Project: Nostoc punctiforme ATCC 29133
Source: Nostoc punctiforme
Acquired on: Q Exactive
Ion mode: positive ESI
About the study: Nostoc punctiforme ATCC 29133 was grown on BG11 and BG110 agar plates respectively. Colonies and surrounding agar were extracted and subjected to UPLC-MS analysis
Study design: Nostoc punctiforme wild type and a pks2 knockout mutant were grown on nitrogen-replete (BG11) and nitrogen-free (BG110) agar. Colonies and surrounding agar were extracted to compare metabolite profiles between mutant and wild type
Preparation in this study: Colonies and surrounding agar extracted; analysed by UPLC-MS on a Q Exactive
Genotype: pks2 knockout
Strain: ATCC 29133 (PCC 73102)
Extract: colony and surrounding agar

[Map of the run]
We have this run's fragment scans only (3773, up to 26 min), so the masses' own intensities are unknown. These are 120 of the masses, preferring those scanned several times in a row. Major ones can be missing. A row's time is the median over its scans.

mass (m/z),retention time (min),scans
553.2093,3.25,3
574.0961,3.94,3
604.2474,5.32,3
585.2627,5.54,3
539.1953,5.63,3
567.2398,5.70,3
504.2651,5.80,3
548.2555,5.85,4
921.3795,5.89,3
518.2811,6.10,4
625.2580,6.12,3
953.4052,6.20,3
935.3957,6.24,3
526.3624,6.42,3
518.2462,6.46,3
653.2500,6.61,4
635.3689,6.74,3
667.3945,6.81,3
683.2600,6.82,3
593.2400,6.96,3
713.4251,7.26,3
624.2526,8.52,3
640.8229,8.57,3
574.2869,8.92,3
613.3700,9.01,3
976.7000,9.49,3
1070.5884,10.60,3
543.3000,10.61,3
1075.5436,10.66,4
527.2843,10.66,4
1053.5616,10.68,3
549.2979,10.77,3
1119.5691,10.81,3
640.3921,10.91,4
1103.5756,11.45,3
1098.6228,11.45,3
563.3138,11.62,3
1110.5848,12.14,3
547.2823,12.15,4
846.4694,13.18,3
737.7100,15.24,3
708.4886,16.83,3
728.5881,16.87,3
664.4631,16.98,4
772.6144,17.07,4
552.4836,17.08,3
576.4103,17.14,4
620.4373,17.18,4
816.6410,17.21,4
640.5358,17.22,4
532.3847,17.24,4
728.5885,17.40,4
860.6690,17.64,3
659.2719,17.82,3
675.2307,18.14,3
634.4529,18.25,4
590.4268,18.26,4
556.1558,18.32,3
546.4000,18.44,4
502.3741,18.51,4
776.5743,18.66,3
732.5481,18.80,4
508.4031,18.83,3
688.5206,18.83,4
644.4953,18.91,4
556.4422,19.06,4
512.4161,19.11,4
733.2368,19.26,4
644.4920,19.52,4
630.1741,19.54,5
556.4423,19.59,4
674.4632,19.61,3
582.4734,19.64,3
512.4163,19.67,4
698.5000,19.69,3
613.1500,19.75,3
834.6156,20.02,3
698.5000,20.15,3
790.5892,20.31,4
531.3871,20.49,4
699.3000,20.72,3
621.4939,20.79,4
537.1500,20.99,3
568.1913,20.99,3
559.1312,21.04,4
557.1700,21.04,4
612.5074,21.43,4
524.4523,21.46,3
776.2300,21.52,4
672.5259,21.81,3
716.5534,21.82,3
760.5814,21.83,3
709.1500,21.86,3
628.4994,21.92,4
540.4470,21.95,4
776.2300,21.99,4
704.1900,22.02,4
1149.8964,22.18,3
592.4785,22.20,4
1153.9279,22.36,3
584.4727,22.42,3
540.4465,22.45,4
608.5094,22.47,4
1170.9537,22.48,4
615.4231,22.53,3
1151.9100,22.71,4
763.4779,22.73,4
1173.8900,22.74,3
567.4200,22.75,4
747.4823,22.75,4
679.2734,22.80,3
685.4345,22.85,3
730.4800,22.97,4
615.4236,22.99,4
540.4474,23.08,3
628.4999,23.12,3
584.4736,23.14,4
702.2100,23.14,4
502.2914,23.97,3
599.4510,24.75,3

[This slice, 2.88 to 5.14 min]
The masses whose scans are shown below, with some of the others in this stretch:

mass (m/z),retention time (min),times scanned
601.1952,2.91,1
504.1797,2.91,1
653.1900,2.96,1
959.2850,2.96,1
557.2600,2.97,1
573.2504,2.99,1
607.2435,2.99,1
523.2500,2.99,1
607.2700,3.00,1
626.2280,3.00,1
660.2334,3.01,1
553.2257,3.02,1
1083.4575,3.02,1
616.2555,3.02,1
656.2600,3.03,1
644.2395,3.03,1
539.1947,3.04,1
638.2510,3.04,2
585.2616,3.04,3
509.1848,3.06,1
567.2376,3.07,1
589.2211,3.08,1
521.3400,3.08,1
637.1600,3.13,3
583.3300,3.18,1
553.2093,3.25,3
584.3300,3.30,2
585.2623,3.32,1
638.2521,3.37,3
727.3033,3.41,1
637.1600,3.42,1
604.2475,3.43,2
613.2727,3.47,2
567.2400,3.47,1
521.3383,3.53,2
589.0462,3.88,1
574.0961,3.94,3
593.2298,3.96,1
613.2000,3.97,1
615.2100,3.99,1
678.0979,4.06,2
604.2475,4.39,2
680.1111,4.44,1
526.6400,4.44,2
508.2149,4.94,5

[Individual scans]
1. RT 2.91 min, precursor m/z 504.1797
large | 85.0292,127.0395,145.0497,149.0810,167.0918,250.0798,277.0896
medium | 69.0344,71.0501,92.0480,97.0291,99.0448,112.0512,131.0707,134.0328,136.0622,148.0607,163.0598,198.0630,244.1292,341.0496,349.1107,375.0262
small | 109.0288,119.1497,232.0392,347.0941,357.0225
Low-mass fragments fit 85.0292 C4H5O2+, 71.0501 C4H7O+, 69.0344 C4H5O+.

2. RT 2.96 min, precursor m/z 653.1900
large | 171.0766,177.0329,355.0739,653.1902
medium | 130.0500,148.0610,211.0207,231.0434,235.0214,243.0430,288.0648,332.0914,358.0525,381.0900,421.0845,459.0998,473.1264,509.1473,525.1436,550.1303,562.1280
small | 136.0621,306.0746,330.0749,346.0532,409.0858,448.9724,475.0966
Neutral losses: C6H12O6 to 473.1264. Low-mass fragments fit 130.0500 C5H8NO3+.

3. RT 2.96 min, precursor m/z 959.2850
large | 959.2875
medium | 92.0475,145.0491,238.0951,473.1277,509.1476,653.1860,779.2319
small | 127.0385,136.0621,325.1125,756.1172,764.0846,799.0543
[M+Na]+ of C36H56O28; a weak lead is Neoagarohexaose, OCC1OC(O)C(O)C(OC2OC3COC(C2O)C3OC2OC(CO)C(O)C(OC3OC4COC(C3O)C4OC3OC(CO)C(O)C(OC4OC5COC(C5O)C4O)C3O)C2O)C1O or something close to it.
Peak formulas, by exact mass: 127.0385: C6H7O3+; 145.0491: C6H9O4+; 959.2875: C36H56NaO28+ precursor

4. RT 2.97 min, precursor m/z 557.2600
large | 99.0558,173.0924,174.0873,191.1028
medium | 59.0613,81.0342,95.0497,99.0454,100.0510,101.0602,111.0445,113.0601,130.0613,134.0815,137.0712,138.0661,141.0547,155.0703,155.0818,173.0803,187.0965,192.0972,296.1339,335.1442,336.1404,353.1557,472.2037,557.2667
Low-mass fragments fit 174.0873 C6H12N3O3+, 134.0815 C5H12NO3+, 99.0558 C4H7N2O+, 99.0454 C5H7O2+, 59.0613 C2H7N2+.

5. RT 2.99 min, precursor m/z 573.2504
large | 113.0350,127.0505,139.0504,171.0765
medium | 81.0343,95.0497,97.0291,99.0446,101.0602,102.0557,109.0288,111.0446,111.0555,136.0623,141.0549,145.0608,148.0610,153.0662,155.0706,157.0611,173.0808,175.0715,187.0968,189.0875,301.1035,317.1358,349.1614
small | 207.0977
Low-mass fragments fit 157.0611 C6H9N2O3+, 145.0608 C5H9N2O3+, 139.0504 C6H7N2O2+, 127.0505 C5H7N2O2+, 113.0350 C4H5N2O2+, 111.0555 C5H7N2O+, 102.0557 C4H8NO2+, 81.0343 C5H5O+.

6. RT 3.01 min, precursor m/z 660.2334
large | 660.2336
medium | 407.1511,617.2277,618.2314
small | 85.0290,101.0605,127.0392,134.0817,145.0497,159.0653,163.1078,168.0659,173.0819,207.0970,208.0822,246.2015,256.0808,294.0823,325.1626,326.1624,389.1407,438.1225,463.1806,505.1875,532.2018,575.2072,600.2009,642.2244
Neutral losses: HNCO to 617.2277. Low-mass fragments fit 163.1078 C6H15N2O3+, 134.0817 C5H12NO3+.

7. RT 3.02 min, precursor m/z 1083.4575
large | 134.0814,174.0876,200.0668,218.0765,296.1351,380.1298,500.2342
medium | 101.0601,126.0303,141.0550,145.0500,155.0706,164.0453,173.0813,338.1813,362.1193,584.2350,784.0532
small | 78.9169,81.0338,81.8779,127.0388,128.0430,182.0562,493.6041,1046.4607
Low-mass fragments fit 174.0876 C6H12N3O3+, 134.0814 C5H12NO3+.

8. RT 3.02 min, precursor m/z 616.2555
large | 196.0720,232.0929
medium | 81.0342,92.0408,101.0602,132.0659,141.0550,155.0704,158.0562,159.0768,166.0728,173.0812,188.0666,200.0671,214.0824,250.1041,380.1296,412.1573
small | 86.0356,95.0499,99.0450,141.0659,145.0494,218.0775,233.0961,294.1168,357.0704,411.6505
Low-mass fragments fit 159.0768 C6H11N2O3+, 132.0659 C5H10NO3+.

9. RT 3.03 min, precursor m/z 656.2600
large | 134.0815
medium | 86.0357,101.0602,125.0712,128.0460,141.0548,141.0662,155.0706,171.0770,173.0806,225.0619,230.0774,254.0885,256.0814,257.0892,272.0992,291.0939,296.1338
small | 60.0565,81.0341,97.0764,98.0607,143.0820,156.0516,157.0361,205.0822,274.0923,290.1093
Low-mass fragments fit 171.0770 C7H11N2O3+, 141.0662 C6H9N2O2+, 134.0815 C5H12NO3+.

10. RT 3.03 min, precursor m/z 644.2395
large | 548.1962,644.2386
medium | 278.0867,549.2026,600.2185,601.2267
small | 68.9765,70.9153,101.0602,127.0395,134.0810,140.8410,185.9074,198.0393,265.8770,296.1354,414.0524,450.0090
Low-mass fragments fit 134.0810 C5H12NO3+. Formula candidates: C25H42NO18+ 0.40.

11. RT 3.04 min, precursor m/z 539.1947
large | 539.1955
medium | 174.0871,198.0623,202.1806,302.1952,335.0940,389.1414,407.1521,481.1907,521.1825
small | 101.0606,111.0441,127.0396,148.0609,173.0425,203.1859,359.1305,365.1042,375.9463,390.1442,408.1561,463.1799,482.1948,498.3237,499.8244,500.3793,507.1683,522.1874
Level 4: C23H23FN10O5 | [M+H]+.
Peak formulas, by exact mass: 101.0606: C5H9O2+; 111.0441: C6H7O2+; 127.0396: C6H7O3+; 148.0609: C5H10NO4+; 198.0623: C6H8N5O3+; 407.1521: C18H16FN10O+; 463.1799: C21H20FN10O2+ (C2H4O3 lost); 481.1907: C21H22FN10O3+ (C2H2O2 lost); 507.1683: C22H20FN10O4+ (CH4O lost); 521.1825: C23H22FN10O4+ (H2O lost); 539.1955: C23H24FN10O5+ precursor

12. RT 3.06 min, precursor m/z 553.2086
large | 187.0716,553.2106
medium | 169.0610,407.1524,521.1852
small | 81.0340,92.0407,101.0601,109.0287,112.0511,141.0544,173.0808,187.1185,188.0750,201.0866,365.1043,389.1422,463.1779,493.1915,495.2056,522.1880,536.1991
Neutral losses: CH4O to 521.1852, C6H10O4 to 407.1524.

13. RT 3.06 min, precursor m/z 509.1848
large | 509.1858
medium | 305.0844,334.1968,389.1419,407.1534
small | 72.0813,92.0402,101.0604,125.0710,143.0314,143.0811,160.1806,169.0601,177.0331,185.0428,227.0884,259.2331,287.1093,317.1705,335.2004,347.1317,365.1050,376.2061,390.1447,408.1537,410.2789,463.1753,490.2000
Neutral losses: C6H10O5 to 347.1317. Low-mass fragments fit 160.1806 C8H22N3+, 72.0813 C4H10N+.

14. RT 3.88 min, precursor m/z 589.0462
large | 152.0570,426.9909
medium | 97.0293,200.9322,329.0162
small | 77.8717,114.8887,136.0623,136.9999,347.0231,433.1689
[M+Na]+ of C15H24N2O17P2; a weak lead is Uridine diphosphate glucose, O=c1nc(O)ccn1C1OC(COP(=O)(O)OP(=O)(O)OC2OC(CO)C(O)C(O)C2O)C(O)C1O or something close to it. Class: Pyrimidine nucleotides.
Peak formulas, by exact mass: 97.0293: C5H5O2+; 152.0570: C4H10NO5+

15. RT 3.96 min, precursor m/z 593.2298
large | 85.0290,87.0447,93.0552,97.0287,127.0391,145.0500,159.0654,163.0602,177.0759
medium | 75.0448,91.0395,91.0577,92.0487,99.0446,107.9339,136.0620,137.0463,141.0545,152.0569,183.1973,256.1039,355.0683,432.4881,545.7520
C22H41O18+; most likely C22H40O18 as [M+H]+. No structure assigned.
Peak formulas, by exact mass: 75.0448: C3H7O2+; 85.0290: C4H5O2+; 87.0447: C4H7O2+; 91.0395: C3H7O3+; 93.0552: C3H9O3+; 97.0287: C5H5O2+; 99.0446: C5H7O2+; 127.0391: C6H7O3+; 137.0463: C4H9O5+; 141.0545: C7H9O3+; 145.0500: C6H9O4+; 159.0654: C7H11O4+; 163.0602: C6H11O5+; 177.0759: C7H13O5+

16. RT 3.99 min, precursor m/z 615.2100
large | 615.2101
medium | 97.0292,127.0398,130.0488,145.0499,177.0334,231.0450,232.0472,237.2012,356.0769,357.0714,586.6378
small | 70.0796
Appears at about the same time as scan 15, and together they fit one molecule, C22H40O18, as [M+H]+ there and [M+Na]+ here. That would make the ion C22H40NaO18+.

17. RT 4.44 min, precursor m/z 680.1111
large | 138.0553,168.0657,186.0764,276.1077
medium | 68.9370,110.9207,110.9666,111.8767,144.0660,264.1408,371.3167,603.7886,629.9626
C20H32N3O19P2+; most likely C20H31N3O19P2 as [M+H]+. No structure assigned. Class: Pyrimidine nucleotides.
Peak formulas, by exact mass: 138.0553: C7H8NO2+; 144.0660: C6H10NO3+; 168.0657: C8H10NO3+; 186.0764: C8H12NO4+
Structure candidates for C20H31N3O19P2 [M+H]+, most likely first: UDP-N-acetylmuramic acid, CC(=O)NC1C(OP(=O)(O)OP(=O)(O)OCC2OC(n3ccc(=O)[nH]c3=O)C(O)C2O)OC(CO)C(O)C1OC(C)C(=O)O 46%; CC(=O)NC1C(OP(=O)(O)OP(=O)(O)OCC2OC(n3ccc(=O)[nH]c3=O)C(O)C2O)OC(CO)C(O)C1OC(=O)CCO 7%; other 47%

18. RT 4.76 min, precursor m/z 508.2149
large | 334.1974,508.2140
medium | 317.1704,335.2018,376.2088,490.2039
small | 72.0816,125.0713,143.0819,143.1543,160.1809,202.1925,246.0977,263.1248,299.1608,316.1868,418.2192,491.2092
C20H34N3O12+; most likely C20H33N3O12 as [M+H]+. No structure assigned.
Peak formulas, by exact mass: 72.0816: C4H10N+; 125.0713: C6H9N2O+; 143.0819: C6H11N2O2+; 143.1543: C8H19N2+; 160.1809: C8H22N3+; 263.1248: C10H19N2O6+; 317.1704: C14H25N2O6+; 334.1974: C14H28N3O6+; 376.2088: C16H30N3O7+; 418.2192: C18H32N3O8+ (C2H2O4 lost); 490.2039: C20H32N3O11+ (H2O lost); 508.2140: C20H34N3O12+ precursor
Structure candidates for C20H33N3O12 [M+H]+, most likely first: O=C(O)CC(O)(CC(=O)NCCCCNCCCCNC(=O)CC(O)(CC(=O)O)C(=O)O)C(=O)O (in silico) 15%; other 85%

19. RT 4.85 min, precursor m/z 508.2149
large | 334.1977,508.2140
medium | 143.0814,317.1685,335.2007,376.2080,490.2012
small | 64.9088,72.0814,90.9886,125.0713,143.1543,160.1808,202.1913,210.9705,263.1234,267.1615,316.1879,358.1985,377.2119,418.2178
C20H34N3O12+; most likely C20H33N3O12 as [M+H]+. No structure assigned.
Peak formulas, by exact mass: 72.0814: C4H10N+; 143.0814: C6H11N2O2+; 160.1808: C8H22N3+; 202.1913: C10H24N3O+; 263.1234: C10H19N2O6+; 316.1879: C14H26N3O5+; 334.1977: C14H28N3O6+; 376.2080: C16H30N3O7+; 508.2140: C20H34N3O12+ precursor
Structure candidates for C20H33N3O12 [M+H]+, most likely first: O=C(O)CC(O)(CC(=O)NCCCCNCCCCNC(=O)CC(O)(CC(=O)O)C(=O)O)C(=O)O (in silico) 15%; other 85%

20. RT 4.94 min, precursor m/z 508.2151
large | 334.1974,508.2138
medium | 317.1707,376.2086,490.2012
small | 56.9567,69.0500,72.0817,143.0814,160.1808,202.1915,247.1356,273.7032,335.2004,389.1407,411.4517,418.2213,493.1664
C20H34N3O12+; most likely C20H33N3O12 as [M+H]+. No structure assigned.
Peak formulas, by exact mass: 72.0817: C4H10N+; 143.0814: C6H11N2O2+; 160.1808: C8H22N3+; 202.1915: C10H24N3O+; 247.1356: C15H19O3+; 317.1707: C14H25N2O6+; 334.1974: C14H28N3O6+; 376.2086: C16H30N3O7+; 389.1407: C12H25N2O12+; 418.2213: C18H32N3O8+ (C2H2O4 lost); 508.2138: C20H34N3O12+ precursor
Structure candidates for C20H33N3O12 [M+H]+, most likely first: O=C(O)CC(O)(CC(=O)NCCCCNCCCCNC(=O)CC(O)(CC(=O)O)C(=O)O)C(=O)O (in silico) 15%; other 85%

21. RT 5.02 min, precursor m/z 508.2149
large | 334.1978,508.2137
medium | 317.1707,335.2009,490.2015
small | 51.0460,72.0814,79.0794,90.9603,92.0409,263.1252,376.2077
C20H34N3O12+; most likely C20H33N3O12 as [M+H]+. No structure assigned.
Peak formulas, by exact mass: 72.0814: C4H10N+; 263.1252: C10H19N2O6+; 317.1707: C14H25N2O6+; 334.1978: C14H28N3O6+; 376.2077: C16H30N3O7+; 508.2137: C20H34N3O12+ precursor
Structure candidates for C20H33N3O12 [M+H]+, most likely first: O=C(O)CC(O)(CC(=O)NCCCCNCCCCNC(=O)CC(O)(CC(=O)O)C(=O)O)C(=O)O (in silico) 15%; other 85%

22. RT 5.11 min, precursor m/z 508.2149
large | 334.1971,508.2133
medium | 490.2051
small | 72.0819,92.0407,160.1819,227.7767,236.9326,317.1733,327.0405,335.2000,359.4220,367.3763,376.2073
Best ion formula, uncertain: C20H34N3O12+.
Peak formulas, by exact mass: 72.0819: C4H10N+; 160.1819: C8H22N3+; 317.1733: C14H25N2O6+; 334.1971: C14H28N3O6+; 376.2073: C16H30N3O7+; 490.2051: C20H32N3O11+ (H2O lost); 508.2133: C20H34N3O12+ precursor
Structure candidates for C20H33N3O12 [M+H]+, most likely first: O=C(O)CC(O)(CC(=O)NCCCCNCCCCNC(=O)CC(O)(CC(=O)O)C(=O)O)C(=O)O (in silico) 15%; other 85%

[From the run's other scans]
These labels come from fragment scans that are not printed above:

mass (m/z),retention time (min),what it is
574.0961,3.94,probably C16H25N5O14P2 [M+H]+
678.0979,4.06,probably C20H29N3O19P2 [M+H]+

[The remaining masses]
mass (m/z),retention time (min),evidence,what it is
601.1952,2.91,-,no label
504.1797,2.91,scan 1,no label
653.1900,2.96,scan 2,no label
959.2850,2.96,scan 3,"tentatively Neoagarohexaose or an isomer, C36H56O28 [M+Na]+"
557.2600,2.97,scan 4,no label
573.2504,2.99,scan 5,no label
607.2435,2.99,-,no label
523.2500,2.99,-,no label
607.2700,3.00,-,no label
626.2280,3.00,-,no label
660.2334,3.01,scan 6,no label
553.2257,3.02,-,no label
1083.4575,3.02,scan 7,no label
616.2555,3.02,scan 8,no label
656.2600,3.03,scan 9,no label
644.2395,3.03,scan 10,no label
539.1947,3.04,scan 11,probably C23H23FN10O5 [M+H]+
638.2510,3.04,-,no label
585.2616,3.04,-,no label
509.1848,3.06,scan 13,no label
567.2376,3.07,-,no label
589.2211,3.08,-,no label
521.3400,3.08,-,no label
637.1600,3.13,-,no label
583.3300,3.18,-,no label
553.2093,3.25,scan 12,no label
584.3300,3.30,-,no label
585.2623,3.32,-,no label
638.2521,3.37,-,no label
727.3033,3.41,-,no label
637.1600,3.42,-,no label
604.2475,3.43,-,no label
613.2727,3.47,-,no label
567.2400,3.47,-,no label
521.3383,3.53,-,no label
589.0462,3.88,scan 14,"tentatively Uridine diphosphate glucose or an isomer, C15H24N2O17P2 [M+Na]+"
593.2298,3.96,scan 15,probably C22H40O18 [M+H]+
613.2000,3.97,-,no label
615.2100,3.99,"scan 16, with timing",probably [M+Na]+ of the molecule that gives 593.2298 (C22H40O18)
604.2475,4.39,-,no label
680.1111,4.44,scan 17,probably C20H31N3O19P2 [M+H]+
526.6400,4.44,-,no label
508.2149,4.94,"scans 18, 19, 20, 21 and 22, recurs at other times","probably C20H33N3O12 [M+H]+ (perhaps background, or a peak's tail)"

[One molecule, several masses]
- At 3.96 min, 2 masses probably come from one molecule, C22H40O18: 593.2298 [M+H]+ and 615.2100 [M+Na]+.